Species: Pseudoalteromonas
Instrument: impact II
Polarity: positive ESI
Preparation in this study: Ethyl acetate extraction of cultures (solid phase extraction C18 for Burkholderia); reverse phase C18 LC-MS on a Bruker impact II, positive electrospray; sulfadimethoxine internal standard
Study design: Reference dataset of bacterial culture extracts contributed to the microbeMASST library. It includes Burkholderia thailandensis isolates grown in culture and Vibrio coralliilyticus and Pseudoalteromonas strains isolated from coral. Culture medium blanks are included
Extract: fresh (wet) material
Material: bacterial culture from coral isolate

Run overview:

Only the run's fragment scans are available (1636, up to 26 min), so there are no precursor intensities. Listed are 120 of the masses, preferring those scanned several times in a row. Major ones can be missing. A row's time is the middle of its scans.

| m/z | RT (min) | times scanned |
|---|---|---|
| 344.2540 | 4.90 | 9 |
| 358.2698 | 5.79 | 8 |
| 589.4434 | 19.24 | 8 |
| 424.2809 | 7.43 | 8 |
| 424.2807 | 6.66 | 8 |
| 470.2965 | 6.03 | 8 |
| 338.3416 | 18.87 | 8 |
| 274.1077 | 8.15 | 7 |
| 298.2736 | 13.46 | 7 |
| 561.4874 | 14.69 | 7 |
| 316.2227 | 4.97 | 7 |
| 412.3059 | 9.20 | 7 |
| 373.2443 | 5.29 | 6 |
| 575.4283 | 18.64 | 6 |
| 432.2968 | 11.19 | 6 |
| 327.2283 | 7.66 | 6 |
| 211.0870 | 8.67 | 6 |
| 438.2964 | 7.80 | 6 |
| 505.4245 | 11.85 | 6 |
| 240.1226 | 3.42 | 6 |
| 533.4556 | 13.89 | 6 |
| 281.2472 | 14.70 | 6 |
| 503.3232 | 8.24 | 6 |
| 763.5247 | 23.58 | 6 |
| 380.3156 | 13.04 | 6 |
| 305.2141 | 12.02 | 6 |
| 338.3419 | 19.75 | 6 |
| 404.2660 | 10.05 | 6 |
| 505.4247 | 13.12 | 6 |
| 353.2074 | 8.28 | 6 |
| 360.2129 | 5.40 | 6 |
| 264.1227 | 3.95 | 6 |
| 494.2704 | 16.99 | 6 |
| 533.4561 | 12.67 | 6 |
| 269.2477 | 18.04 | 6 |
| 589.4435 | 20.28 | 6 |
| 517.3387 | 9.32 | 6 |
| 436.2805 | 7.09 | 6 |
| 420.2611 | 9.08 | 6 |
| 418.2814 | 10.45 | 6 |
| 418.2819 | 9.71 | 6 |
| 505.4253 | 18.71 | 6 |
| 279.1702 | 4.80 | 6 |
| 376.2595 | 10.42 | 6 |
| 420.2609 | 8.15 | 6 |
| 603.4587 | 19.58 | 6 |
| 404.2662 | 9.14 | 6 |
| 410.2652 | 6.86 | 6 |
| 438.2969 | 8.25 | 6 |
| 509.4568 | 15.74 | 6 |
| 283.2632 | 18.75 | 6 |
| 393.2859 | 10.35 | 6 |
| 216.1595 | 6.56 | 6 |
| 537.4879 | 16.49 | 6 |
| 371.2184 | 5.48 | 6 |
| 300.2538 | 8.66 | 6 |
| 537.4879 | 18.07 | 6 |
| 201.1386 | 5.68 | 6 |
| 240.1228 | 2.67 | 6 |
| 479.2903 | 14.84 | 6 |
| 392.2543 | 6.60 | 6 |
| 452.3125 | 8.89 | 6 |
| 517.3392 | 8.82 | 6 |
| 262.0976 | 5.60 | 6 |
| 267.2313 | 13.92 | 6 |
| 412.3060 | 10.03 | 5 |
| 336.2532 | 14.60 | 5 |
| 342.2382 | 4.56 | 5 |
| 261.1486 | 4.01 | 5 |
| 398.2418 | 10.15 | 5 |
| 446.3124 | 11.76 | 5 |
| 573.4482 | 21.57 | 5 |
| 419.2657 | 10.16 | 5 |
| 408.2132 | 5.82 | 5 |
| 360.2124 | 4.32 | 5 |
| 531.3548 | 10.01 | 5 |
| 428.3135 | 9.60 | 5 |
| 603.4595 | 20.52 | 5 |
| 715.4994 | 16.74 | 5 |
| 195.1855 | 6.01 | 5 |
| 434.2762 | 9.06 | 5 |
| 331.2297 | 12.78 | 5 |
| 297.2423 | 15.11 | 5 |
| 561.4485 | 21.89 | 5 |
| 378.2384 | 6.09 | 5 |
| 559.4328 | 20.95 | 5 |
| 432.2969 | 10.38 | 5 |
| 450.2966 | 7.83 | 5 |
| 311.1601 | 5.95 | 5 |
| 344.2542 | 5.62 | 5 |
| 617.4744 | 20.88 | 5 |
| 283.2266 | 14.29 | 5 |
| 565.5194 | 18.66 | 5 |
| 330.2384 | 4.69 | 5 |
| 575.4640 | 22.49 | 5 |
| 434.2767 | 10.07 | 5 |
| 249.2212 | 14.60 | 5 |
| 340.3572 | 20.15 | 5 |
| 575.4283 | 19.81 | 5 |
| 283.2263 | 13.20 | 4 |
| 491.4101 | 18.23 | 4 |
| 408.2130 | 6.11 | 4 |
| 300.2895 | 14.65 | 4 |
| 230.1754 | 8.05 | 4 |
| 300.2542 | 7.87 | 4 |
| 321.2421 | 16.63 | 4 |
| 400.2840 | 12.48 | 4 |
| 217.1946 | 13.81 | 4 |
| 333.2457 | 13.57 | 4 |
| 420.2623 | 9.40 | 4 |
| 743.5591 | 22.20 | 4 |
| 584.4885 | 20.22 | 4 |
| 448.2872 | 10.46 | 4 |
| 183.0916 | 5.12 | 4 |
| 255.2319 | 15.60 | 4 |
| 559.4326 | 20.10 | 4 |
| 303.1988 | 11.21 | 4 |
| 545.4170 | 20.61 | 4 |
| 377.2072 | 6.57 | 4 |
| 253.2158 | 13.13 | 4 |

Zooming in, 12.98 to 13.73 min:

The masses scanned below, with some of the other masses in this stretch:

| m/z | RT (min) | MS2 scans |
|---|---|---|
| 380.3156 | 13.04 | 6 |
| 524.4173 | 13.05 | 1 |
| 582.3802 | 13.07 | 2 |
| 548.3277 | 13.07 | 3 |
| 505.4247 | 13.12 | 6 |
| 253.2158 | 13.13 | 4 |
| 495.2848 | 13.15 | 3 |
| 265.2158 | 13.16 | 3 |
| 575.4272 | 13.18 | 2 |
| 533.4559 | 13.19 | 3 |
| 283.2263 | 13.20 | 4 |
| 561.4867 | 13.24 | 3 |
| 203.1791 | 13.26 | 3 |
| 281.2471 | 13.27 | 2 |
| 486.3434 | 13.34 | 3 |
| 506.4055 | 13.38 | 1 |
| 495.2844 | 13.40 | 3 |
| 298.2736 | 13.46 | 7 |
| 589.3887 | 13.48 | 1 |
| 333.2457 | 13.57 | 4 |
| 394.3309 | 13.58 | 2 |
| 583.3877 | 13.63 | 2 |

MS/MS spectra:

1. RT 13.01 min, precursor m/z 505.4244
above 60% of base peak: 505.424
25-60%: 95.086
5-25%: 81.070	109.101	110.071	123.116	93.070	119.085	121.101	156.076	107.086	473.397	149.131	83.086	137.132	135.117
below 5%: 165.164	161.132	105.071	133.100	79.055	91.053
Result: Composition C32H57O4+; not identified further.
Fragment ions:
505.424 = precursor
473.397 = C31H53O3+ loss of CH4O
165.164 = C12H21+
161.132 = C12H17+
137.132 = C10H17+
135.117 = C10H15+
123.116 = C9H15+
121.101 = C9H13+
119.085 = C9H11+
109.101 = C8H13+
107.086 = C8H11+
95.086 = C7H11+
93.070 = C7H9+
91.053 = C7H7+
83.086 = C6H11+
81.070 = C6H9+
79.055 = C6H7+

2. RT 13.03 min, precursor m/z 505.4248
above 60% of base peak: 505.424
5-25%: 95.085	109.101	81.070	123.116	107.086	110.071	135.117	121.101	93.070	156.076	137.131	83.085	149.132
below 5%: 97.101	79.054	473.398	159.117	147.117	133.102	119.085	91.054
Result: Composition C32H57O4+; not identified further.
Fragment ions:
505.424 = precursor
473.398 = C31H53O3+ loss of CH4O
159.117 = C12H15+
149.132 = C11H17+
147.117 = C11H15+
135.117 = C10H15+
123.116 = C9H15+
121.101 = C9H13+
119.085 = C9H11+
109.101 = C8H13+
107.086 = C8H11+
97.101 = C7H13+
95.085 = C7H11+
93.070 = C7H9+
91.054 = C7H7+
83.085 = C6H11+
81.070 = C6H9+
79.054 = C6H7+

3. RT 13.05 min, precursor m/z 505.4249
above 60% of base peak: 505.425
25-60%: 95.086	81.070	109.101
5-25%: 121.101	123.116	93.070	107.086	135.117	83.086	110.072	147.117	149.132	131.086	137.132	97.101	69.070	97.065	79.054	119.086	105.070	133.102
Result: Composition C32H57O4+; not identified further.
Fragment ions:
505.425 = precursor
149.132 = C11H17+
147.117 = C11H15+
137.132 = C10H17+
135.117 = C10H15+
133.102 = C10H13+
131.086 = C10H11+
123.116 = C9H15+
121.101 = C9H13+
119.086 = C9H11+
109.101 = C8H13+
107.086 = C8H11+
105.070 = C8H9+
97.101 = C7H13+
97.065 = C6H9O+
95.086 = C7H11+
93.070 = C7H9+
83.086 = C6H11+
81.070 = C6H9+
79.054 = C6H7+
69.070 = C5H9+

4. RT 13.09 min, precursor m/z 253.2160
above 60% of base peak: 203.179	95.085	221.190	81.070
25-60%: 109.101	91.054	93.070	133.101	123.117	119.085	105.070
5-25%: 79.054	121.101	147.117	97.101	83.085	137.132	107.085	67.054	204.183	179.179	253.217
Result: Composition C16H29O2+; not identified further.
Fragment ions:
253.217 = precursor
221.190 = C15H25O+ loss of CH4O
203.179 = C15H23+
179.179 = C13H23+ loss of C3H6O2
137.132 = C10H17+
133.101 = C10H13+
123.117 = C9H15+
121.101 = C9H13+
119.085 = C9H11+
109.101 = C8H13+
107.085 = C8H11+
105.070 = C8H9+
97.101 = C7H13+
95.085 = C7H11+
93.070 = C7H9+
91.054 = C7H7+
83.085 = C6H11+
81.070 = C6H9+
79.054 = C6H7+
67.054 = C5H7+

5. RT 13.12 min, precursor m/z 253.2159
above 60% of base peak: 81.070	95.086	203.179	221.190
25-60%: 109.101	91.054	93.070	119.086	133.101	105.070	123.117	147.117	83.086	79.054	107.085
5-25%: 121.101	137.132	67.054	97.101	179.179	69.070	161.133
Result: Composition C16H29O2+; not identified further.
Fragment ions:
221.190 = C15H25O+ loss of CH4O
203.179 = C15H23+
179.179 = C13H23+ loss of C3H6O2
137.132 = C10H17+
133.101 = C10H13+
123.117 = C9H15+
121.101 = C9H13+
119.086 = C9H11+
109.101 = C8H13+
107.085 = C8H11+
105.070 = C8H9+
97.101 = C7H13+
95.086 = C7H11+
93.070 = C7H9+
91.054 = C7H7+
83.086 = C6H11+
81.070 = C6H9+
79.054 = C6H7+
69.070 = C5H9+
67.054 = C5H7+

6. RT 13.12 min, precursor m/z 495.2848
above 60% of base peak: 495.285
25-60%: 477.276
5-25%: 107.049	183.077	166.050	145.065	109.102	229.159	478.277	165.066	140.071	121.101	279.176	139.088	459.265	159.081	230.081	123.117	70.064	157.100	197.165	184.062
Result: Ion C29H39N2O5+, likely [M+H]+ of C29H38N2O5; structure open.
Fragment ions:
495.285 = precursor
477.276 = C29H37N2O4+ loss of H2O
459.265 = C29H35N2O3+ loss of 2 H2O
230.081 = C13H12NO3+
229.159 = C16H21O+
197.165 = C11H21N2O+
183.077 = C8H11N2O3+
166.050 = C8H8NO3+
165.066 = C8H9N2O2+
159.081 = C11H11O+
145.065 = C10H9O+
140.071 = C7H10NO2+
123.117 = C9H15+
121.101 = C9H13+
109.102 = C8H13+
107.049 = C7H7O+
70.064 = C4H8N+
Chance of each structure for C29H38N2O5 [M+H]+:
Ikarugamycin epoxide, CCC1C(C)CC2C3CC4C=CC(O)=C5C(=O)NC(CCCNC(=O)C=CCC4C3C3OC3C12)C5=O 13%
Xanthobaccin C, CCC1CC2CC3C4CC=CC(=O)NCCCC5NC(=O)C(=C5O)C(=O)C=CC4CC(=O)C3C2C1C 13%
something else 74%

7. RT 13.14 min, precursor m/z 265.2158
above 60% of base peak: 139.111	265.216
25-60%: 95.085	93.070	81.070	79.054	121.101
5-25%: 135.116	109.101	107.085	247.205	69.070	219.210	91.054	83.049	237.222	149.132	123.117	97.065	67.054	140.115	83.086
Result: Composition C17H29O2+; not identified further.
Fragment ions:
265.216 = precursor
247.205 = C17H27O+ loss of H2O
237.222 = C16H29O+ loss of CO
219.210 = C16H27+ loss of CH2O2
149.132 = C11H17+
139.111 = C9H15O+
135.116 = C10H15+
123.117 = C9H15+
121.101 = C9H13+
109.101 = C8H13+
107.085 = C8H11+
97.065 = C6H9O+
95.085 = C7H11+
93.070 = C7H9+
91.054 = C7H7+
83.086 = C6H11+
83.049 = C5H7O+
81.070 = C6H9+
79.054 = C6H7+
69.070 = C5H9+
67.054 = C5H7+

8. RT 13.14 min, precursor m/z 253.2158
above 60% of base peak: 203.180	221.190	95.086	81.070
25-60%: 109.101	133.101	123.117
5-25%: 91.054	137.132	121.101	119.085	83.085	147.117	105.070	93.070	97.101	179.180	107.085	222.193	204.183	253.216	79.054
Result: Composition C16H29O2+; not identified further.
Fragment ions:
253.216 = precursor
221.190 = C15H25O+ loss of CH4O
203.180 = C15H23+
179.180 = C13H23+ loss of C3H6O2
137.132 = C10H17+
133.101 = C10H13+
123.117 = C9H15+
121.101 = C9H13+
119.085 = C9H11+
109.101 = C8H13+
107.085 = C8H11+
105.070 = C8H9+
97.101 = C7H13+
95.086 = C7H11+
93.070 = C7H9+
91.054 = C7H7+
83.085 = C6H11+
81.070 = C6H9+
79.054 = C6H7+

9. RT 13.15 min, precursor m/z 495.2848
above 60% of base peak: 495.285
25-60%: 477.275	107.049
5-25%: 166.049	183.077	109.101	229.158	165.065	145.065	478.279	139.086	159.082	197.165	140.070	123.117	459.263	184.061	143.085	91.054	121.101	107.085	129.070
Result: Ion C29H39N2O5+, likely [M+H]+ of C29H38N2O5; structure open.
Fragment ions:
495.285 = precursor
477.275 = C29H37N2O4+ loss of H2O
459.263 = C29H35N2O3+ loss of 2 H2O
229.158 = C16H21O+
197.165 = C11H21N2O+
166.049 = C8H8NO3+
165.065 = C8H9N2O2+
145.065 = C10H9O+
143.085 = C11H11+
140.070 = C7H10NO2+
139.086 = C7H11N2O+
129.070 = C10H9+
123.117 = C9H15+
121.101 = C9H13+
109.101 = C8H13+
107.085 = C8H11+
107.049 = C7H7O+
91.054 = C7H7+
Chance of each structure for C29H38N2O5 [M+H]+:
Ikarugamycin epoxide, CCC1C(C)CC2C3CC4C=CC(O)=C5C(=O)NC(CCCNC(=O)C=CCC4C3C3OC3C12)C5=O 13%
Xanthobaccin C, CCC1CC2CC3C4CC=CC(=O)NCCCC5NC(=O)C(=C5O)C(=O)C=CC4CC(=O)C3C2C1C 13%
something else 74%

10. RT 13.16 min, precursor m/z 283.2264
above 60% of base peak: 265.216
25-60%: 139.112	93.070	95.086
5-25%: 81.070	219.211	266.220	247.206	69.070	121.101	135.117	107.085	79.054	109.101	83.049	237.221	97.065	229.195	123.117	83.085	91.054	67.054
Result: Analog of FA 18:3;O; mass difference -12.0000, -C. 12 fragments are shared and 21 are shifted. Formula C17H30O3, [M+H]+. The link is tentative.
Fragment ions:
265.216 = C17H29O2+ loss of H2O
247.206 = C17H27O+ loss of 2 H2O
237.221 = C16H29O+ loss of CH2O2
139.112 = C9H15O+
135.117 = C10H15+
123.117 = C9H15+
121.101 = C9H13+
109.101 = C8H13+
107.085 = C8H11+
97.065 = C6H9O+
95.086 = C7H11+
93.070 = C7H9+
91.054 = C7H7+
83.085 = C6H11+
83.049 = C5H7O+
81.070 = C6H9+
79.054 = C6H7+
69.070 = C5H9+
67.054 = C5H7+

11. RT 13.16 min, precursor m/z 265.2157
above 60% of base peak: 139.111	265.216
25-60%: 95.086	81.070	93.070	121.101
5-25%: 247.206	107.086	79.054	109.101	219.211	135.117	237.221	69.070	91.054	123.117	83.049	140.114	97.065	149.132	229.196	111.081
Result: Comes out with scan 10, and the two masses fit one molecule, C17H30O3, as [M+H]+ there and [M+H-H2O]+ here. So this ion is probably C17H29O2+.
Fragment ions:
265.216 = precursor
247.206 = C17H27O+ loss of H2O
237.221 = C16H29O+ loss of CO
229.196 = C17H25+ loss of 2 H2O
219.211 = C16H27+ loss of CH2O2
149.132 = C11H17+
139.111 = C9H15O+
135.117 = C10H15+
123.117 = C9H15+
121.101 = C9H13+
111.081 = C7H11O+
109.101 = C8H13+
107.086 = C8H11+
97.065 = C6H9O+
95.086 = C7H11+
93.070 = C7H9+
91.054 = C7H7+
83.049 = C5H7O+
81.070 = C6H9+
79.054 = C6H7+
69.070 = C5H9+

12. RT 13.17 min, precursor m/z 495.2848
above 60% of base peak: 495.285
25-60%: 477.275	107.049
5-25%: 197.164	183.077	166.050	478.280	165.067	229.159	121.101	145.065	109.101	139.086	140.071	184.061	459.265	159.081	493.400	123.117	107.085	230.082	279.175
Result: Ion C29H39N2O5+, likely [M+H]+ of C29H38N2O5; structure open.
Fragment ions:
495.285 = precursor
477.275 = C29H37N2O4+ loss of H2O
459.265 = C29H35N2O3+ loss of 2 H2O
279.175 = C20H23O+
229.159 = C16H21O+
197.164 = C11H21N2O+
183.077 = C8H11N2O3+
166.050 = C8H8NO3+
159.081 = C11H11O+
145.065 = C10H9O+
140.071 = C7H10NO2+
139.086 = C7H11N2O+
123.117 = C9H15+
121.101 = C9H13+
109.101 = C8H13+
107.085 = C8H11+
107.049 = C7H7O+
Chance of each structure for C29H38N2O5 [M+H]+:
Ikarugamycin epoxide, CCC1C(C)CC2C3CC4C=CC(O)=C5C(=O)NC(CCCNC(=O)C=CCC4C3C3OC3C12)C5=O 13%
Xanthobaccin C, CCC1CC2CC3C4CC=CC(=O)NCCCC5NC(=O)C(=C5O)C(=O)C=CC4CC(=O)C3C2C1C 13%
something else 74%

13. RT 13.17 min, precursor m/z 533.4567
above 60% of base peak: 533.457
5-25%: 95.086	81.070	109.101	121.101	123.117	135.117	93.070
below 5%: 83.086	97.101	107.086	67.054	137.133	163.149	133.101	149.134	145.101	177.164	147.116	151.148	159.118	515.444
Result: Best ion formula, uncertain: C34H61O4+.
Fragment ions:
533.457 = precursor
515.444 = C34H59O3+ loss of H2O
177.164 = C13H21+
163.149 = C12H19+
159.118 = C12H15+
151.148 = C11H19+
147.116 = C11H15+
145.101 = C11H13+
137.133 = C10H17+
135.117 = C10H15+
133.101 = C10H13+
123.117 = C9H15+
121.101 = C9H13+
109.101 = C8H13+
107.086 = C8H11+
97.101 = C7H13+
95.086 = C7H11+
93.070 = C7H9+
83.086 = C6H11+
81.070 = C6H9+
67.054 = C5H7+

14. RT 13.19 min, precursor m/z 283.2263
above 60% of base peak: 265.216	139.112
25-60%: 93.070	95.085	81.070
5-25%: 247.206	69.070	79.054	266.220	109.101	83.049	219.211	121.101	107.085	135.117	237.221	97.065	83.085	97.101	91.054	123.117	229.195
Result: A weak lead: FA 17:2;O, C17H30O3, [M+H]+.
Fragment ions:
265.216 = C17H29O2+ loss of H2O
247.206 = C17H27O+ loss of 2 H2O
237.221 = C16H29O+ loss of CH2O2
229.195 = C17H25+ loss of 3 H2O
219.211 = C16H27+ loss of CH2O2 + H2O
139.112 = C9H15O+
135.117 = C10H15+
123.117 = C9H15+
121.101 = C9H13+
109.101 = C8H13+
107.085 = C8H11+
97.101 = C7H13+
97.065 = C6H9O+
95.085 = C7H11+
93.070 = C7H9+
91.054 = C7H7+
83.085 = C6H11+
83.049 = C5H7O+
81.070 = C6H9+
79.054 = C6H7+
69.070 = C5H9+

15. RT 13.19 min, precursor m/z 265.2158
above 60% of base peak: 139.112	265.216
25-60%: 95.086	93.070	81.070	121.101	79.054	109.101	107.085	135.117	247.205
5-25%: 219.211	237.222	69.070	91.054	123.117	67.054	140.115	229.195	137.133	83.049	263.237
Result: Elutes with scan 14, and the two masses fit one molecule, C17H30O3, as [M+H]+ there and [M+H-H2O]+ here. That would make the ion C17H29O2+.
Fragment ions:
265.216 = precursor
247.205 = C17H27O+ loss of H2O
237.222 = C16H29O+ loss of CO
229.195 = C17H25+ loss of 2 H2O
219.211 = C16H27+ loss of CH2O2
139.112 = C9H15O+
137.133 = C10H17+
135.117 = C10H15+
123.117 = C9H15+
121.101 = C9H13+
109.101 = C8H13+
107.085 = C8H11+
95.086 = C7H11+
93.070 = C7H9+
91.054 = C7H7+
83.049 = C5H7O+
81.070 = C6H9+
79.054 = C6H7+
69.070 = C5H9+
67.054 = C5H7+

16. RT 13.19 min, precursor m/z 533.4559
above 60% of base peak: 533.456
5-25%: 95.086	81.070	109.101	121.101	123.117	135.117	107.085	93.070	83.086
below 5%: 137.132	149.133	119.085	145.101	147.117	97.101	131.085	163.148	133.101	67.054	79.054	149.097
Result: Best ion formula, uncertain: C34H61O4+.
Fragment ions:
533.456 = precursor
163.148 = C12H19+
149.133 = C11H17+
149.097 = C10H13O+
147.117 = C11H15+
145.101 = C11H13+
137.132 = C10H17+
135.117 = C10H15+
133.101 = C10H13+
131.085 = C10H11+
123.117 = C9H15+
121.101 = C9H13+
119.085 = C9H11+
109.101 = C8H13+
107.085 = C8H11+
97.101 = C7H13+
95.086 = C7H11+
93.070 = C7H9+
83.086 = C6H11+
81.070 = C6H9+
79.054 = C6H7+
67.054 = C5H7+

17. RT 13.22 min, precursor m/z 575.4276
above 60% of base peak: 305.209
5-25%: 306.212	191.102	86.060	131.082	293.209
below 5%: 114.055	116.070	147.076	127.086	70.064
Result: Fragments with one fitting formula: 131.082 C5H11N2O2+, 86.060 C4H8NO+.

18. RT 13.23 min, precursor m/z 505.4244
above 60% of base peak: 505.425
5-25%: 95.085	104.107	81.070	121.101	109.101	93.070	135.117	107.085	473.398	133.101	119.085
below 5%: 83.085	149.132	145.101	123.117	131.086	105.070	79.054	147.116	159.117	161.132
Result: Best ion formula, uncertain: C32H57O4+.
Fragment ions:
505.425 = precursor
473.398 = C31H53O3+ loss of CH4O
161.132 = C12H17+
159.117 = C12H15+
149.132 = C11H17+
147.116 = C11H15+
145.101 = C11H13+
135.117 = C10H15+
133.101 = C10H13+
131.086 = C10H11+
123.117 = C9H15+
121.101 = C9H13+
119.085 = C9H11+
109.101 = C8H13+
107.085 = C8H11+
105.070 = C8H9+
95.085 = C7H11+
93.070 = C7H9+
83.085 = C6H11+
81.070 = C6H9+
79.054 = C6H7+

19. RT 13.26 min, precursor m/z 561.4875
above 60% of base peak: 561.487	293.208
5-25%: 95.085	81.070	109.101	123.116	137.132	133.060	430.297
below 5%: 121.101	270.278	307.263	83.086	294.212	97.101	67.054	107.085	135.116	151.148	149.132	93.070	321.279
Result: Composition C36H65O4+; not identified further. This scan alone may not settle the call.

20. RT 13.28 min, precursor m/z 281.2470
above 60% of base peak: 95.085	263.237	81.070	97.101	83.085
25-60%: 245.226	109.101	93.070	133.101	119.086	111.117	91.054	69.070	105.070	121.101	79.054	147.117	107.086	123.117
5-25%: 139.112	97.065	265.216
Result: Composition C18H33O2+; not identified further. Likely class: Fatty Acyls.
Fragment ions:
265.216 = C17H29O2+ loss of CH4
263.237 = C18H31O+ loss of H2O
245.226 = C18H29+ loss of 2 H2O
147.117 = C11H15+
139.112 = C9H15O+
133.101 = C10H13+
123.117 = C9H15+
121.101 = C9H13+
119.086 = C9H11+
111.117 = C8H15+
109.101 = C8H13+
107.086 = C8H11+
105.070 = C8H9+
97.101 = C7H13+
97.065 = C6H9O+
95.085 = C7H11+
93.070 = C7H9+
91.054 = C7H7+
83.085 = C6H11+
81.070 = C6H9+
79.054 = C6H7+
69.070 = C5H9+

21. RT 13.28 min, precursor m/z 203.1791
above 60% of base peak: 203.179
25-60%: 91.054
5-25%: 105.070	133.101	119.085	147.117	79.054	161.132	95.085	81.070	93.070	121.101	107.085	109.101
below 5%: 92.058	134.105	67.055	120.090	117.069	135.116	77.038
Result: Composition C15H23+; not identified further.
Fragment ions:
203.179 = precursor
161.132 = C12H17+ loss of C3H6
147.117 = C11H15+ loss of C4H8
135.116 = C10H15+ loss of C5H8
133.101 = C10H13+ loss of C5H10
121.101 = C9H13+ loss of C6H10
119.085 = C9H11+ loss of C6H12
117.069 = C9H9+ loss of C6H14
109.101 = C8H13+ loss of C7H10
107.085 = C8H11+ loss of C7H12
105.070 = C8H9+ loss of C7H14
95.085 = C7H11+
93.070 = C7H9+
91.054 = C7H7+
81.070 = C6H9+
79.054 = C6H7+
77.038 = C6H5+
67.055 = C5H7+

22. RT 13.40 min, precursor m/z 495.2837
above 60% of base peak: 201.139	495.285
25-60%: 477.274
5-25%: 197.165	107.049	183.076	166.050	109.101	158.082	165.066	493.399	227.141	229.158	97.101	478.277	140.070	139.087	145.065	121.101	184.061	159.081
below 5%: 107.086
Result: Best ion formula, uncertain: C29H39N2O5+.
Fragment ions:
495.285 = precursor
477.274 = C29H37N2O4+ loss of H2O
229.158 = C16H21O+
201.139 = C13H17N2+
197.165 = C11H21N2O+
184.061 = C8H10NO4+
183.076 = C8H11N2O3+
166.050 = C8H8NO3+
165.066 = C8H9N2O2+
159.081 = C11H11O+
158.082 = C7H12NO3+
145.065 = C10H9O+
140.070 = C7H10NO2+
139.087 = C7H11N2O+
121.101 = C9H13+
109.101 = C8H13+
107.086 = C8H11+
107.049 = C7H7O+
97.101 = C7H13+

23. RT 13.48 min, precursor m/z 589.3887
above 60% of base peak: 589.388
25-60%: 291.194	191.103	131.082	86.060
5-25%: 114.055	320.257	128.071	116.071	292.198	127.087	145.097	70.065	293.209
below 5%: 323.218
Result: Fragments with one fitting formula: 145.097 C6H13N2O2+, 131.082 C5H11N2O2+, 128.071 C6H10NO2+, 127.087 C6H11N2O+, 116.071 C5H10NO2+, 114.055 C5H8NO2+, 86.060 C4H8NO+, 70.065 C4H8N+.

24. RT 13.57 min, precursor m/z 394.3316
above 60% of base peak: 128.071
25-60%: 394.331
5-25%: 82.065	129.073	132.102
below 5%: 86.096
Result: Best ion formula, uncertain: C24H44NO3+.
Fragment ions:
394.331 = precursor
132.102 = C6H14NO2+
128.071 = C6H10NO2+
86.096 = C5H12N+
82.065 = C5H8N+

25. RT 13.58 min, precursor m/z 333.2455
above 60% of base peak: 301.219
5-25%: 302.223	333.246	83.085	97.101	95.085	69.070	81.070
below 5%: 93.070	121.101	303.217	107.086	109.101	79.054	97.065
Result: Precursor loses CH4O to 301.219. Candidate ion formulas, none certain: C18H37O3S+ 0.75. Top candidate: [M+H]+ of C18H36O3S. Under C18H37O3S+: peaks explained: 301.219 C17H33O2S+, 97.101 C7H13+, 95.085 C7H11+, 93.070 C7H9+, 83.085 C6H11+, 81.070 C6H9+, 69.070 C5H9+.

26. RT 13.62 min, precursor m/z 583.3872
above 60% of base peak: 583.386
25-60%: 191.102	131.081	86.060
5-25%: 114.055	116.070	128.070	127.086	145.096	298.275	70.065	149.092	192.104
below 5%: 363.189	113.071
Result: Fragments with one fitting formula: 149.092 C5H13N2O3+, 145.096 C6H13N2O2+, 131.081 C5H11N2O2+, 127.086 C6H11N2O+, 116.070 C5H10NO2+, 114.055 C5H8NO2+, 113.071 C5H9N2O+, 86.060 C4H8NO+, 70.065 C4H8N+.

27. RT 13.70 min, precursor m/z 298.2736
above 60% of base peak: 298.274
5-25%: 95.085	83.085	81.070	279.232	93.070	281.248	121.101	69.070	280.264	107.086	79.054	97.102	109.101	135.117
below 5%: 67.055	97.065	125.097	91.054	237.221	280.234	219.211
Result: A weak lead: NAE 16:1, C18H35NO2, [M+H]+.
Fragment ions:
298.274 = precursor
281.248 = C18H33O2+ loss of NH3
280.264 = C18H34NO+ loss of H2O
237.221 = C16H29O+ loss of C2H7NO
219.211 = C16H27+
135.117 = C10H15+
125.097 = C8H13O+
121.101 = C9H13+
109.101 = C8H13+
107.086 = C8H11+
97.102 = C7H13+
97.065 = C6H9O+
95.085 = C7H11+
93.070 = C7H9+
91.054 = C7H7+
83.085 = C6H11+
81.070 = C6H9+
79.054 = C6H7+
69.070 = C5H9+
67.055 = C5H7+

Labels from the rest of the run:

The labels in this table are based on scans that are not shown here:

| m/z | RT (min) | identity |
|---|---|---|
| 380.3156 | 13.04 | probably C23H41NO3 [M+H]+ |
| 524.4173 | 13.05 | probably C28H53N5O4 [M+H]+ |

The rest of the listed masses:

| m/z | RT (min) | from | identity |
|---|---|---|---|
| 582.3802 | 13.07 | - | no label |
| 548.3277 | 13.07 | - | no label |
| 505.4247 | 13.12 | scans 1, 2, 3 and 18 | C32H57O4+ |
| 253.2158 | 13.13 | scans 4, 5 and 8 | C16H29O2+ |
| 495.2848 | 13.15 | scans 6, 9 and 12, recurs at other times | probably C29H38N2O5 [M+H]+ (perhaps background, or a peak's tail) |
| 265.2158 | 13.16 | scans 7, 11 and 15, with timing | probably [M+H-H2O]+ of the molecule that gives 283.2263 (tentatively FA 17:2;O) |
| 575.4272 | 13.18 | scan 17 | no label |
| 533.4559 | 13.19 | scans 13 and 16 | tentatively C34H61O4+ |
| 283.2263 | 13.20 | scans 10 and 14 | tentatively FA 17:2;O, C17H30O3 [M+H]+ |
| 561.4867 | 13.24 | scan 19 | probably C36H65O4+ |
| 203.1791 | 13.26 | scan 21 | C15H23+ |
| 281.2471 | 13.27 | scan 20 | C18H33O2+ |
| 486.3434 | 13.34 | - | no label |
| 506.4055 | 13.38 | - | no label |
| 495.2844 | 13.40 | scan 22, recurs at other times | tentatively C29H39N2O5+ (perhaps background, or a peak's tail) |
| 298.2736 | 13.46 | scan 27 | tentatively NAE 16:1, C18H35NO2 [M+H]+ |
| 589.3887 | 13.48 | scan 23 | no label |
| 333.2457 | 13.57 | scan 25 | no label |
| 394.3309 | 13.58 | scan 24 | tentatively C24H44NO3+ |
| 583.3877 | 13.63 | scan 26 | no label |

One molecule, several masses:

- At 13.20 min, 2 masses probably come from one molecule, tentatively FA 17:2;O (C17H30O3): 283.2263 [M+H]+ and 265.2158 [M+H-H2O]+.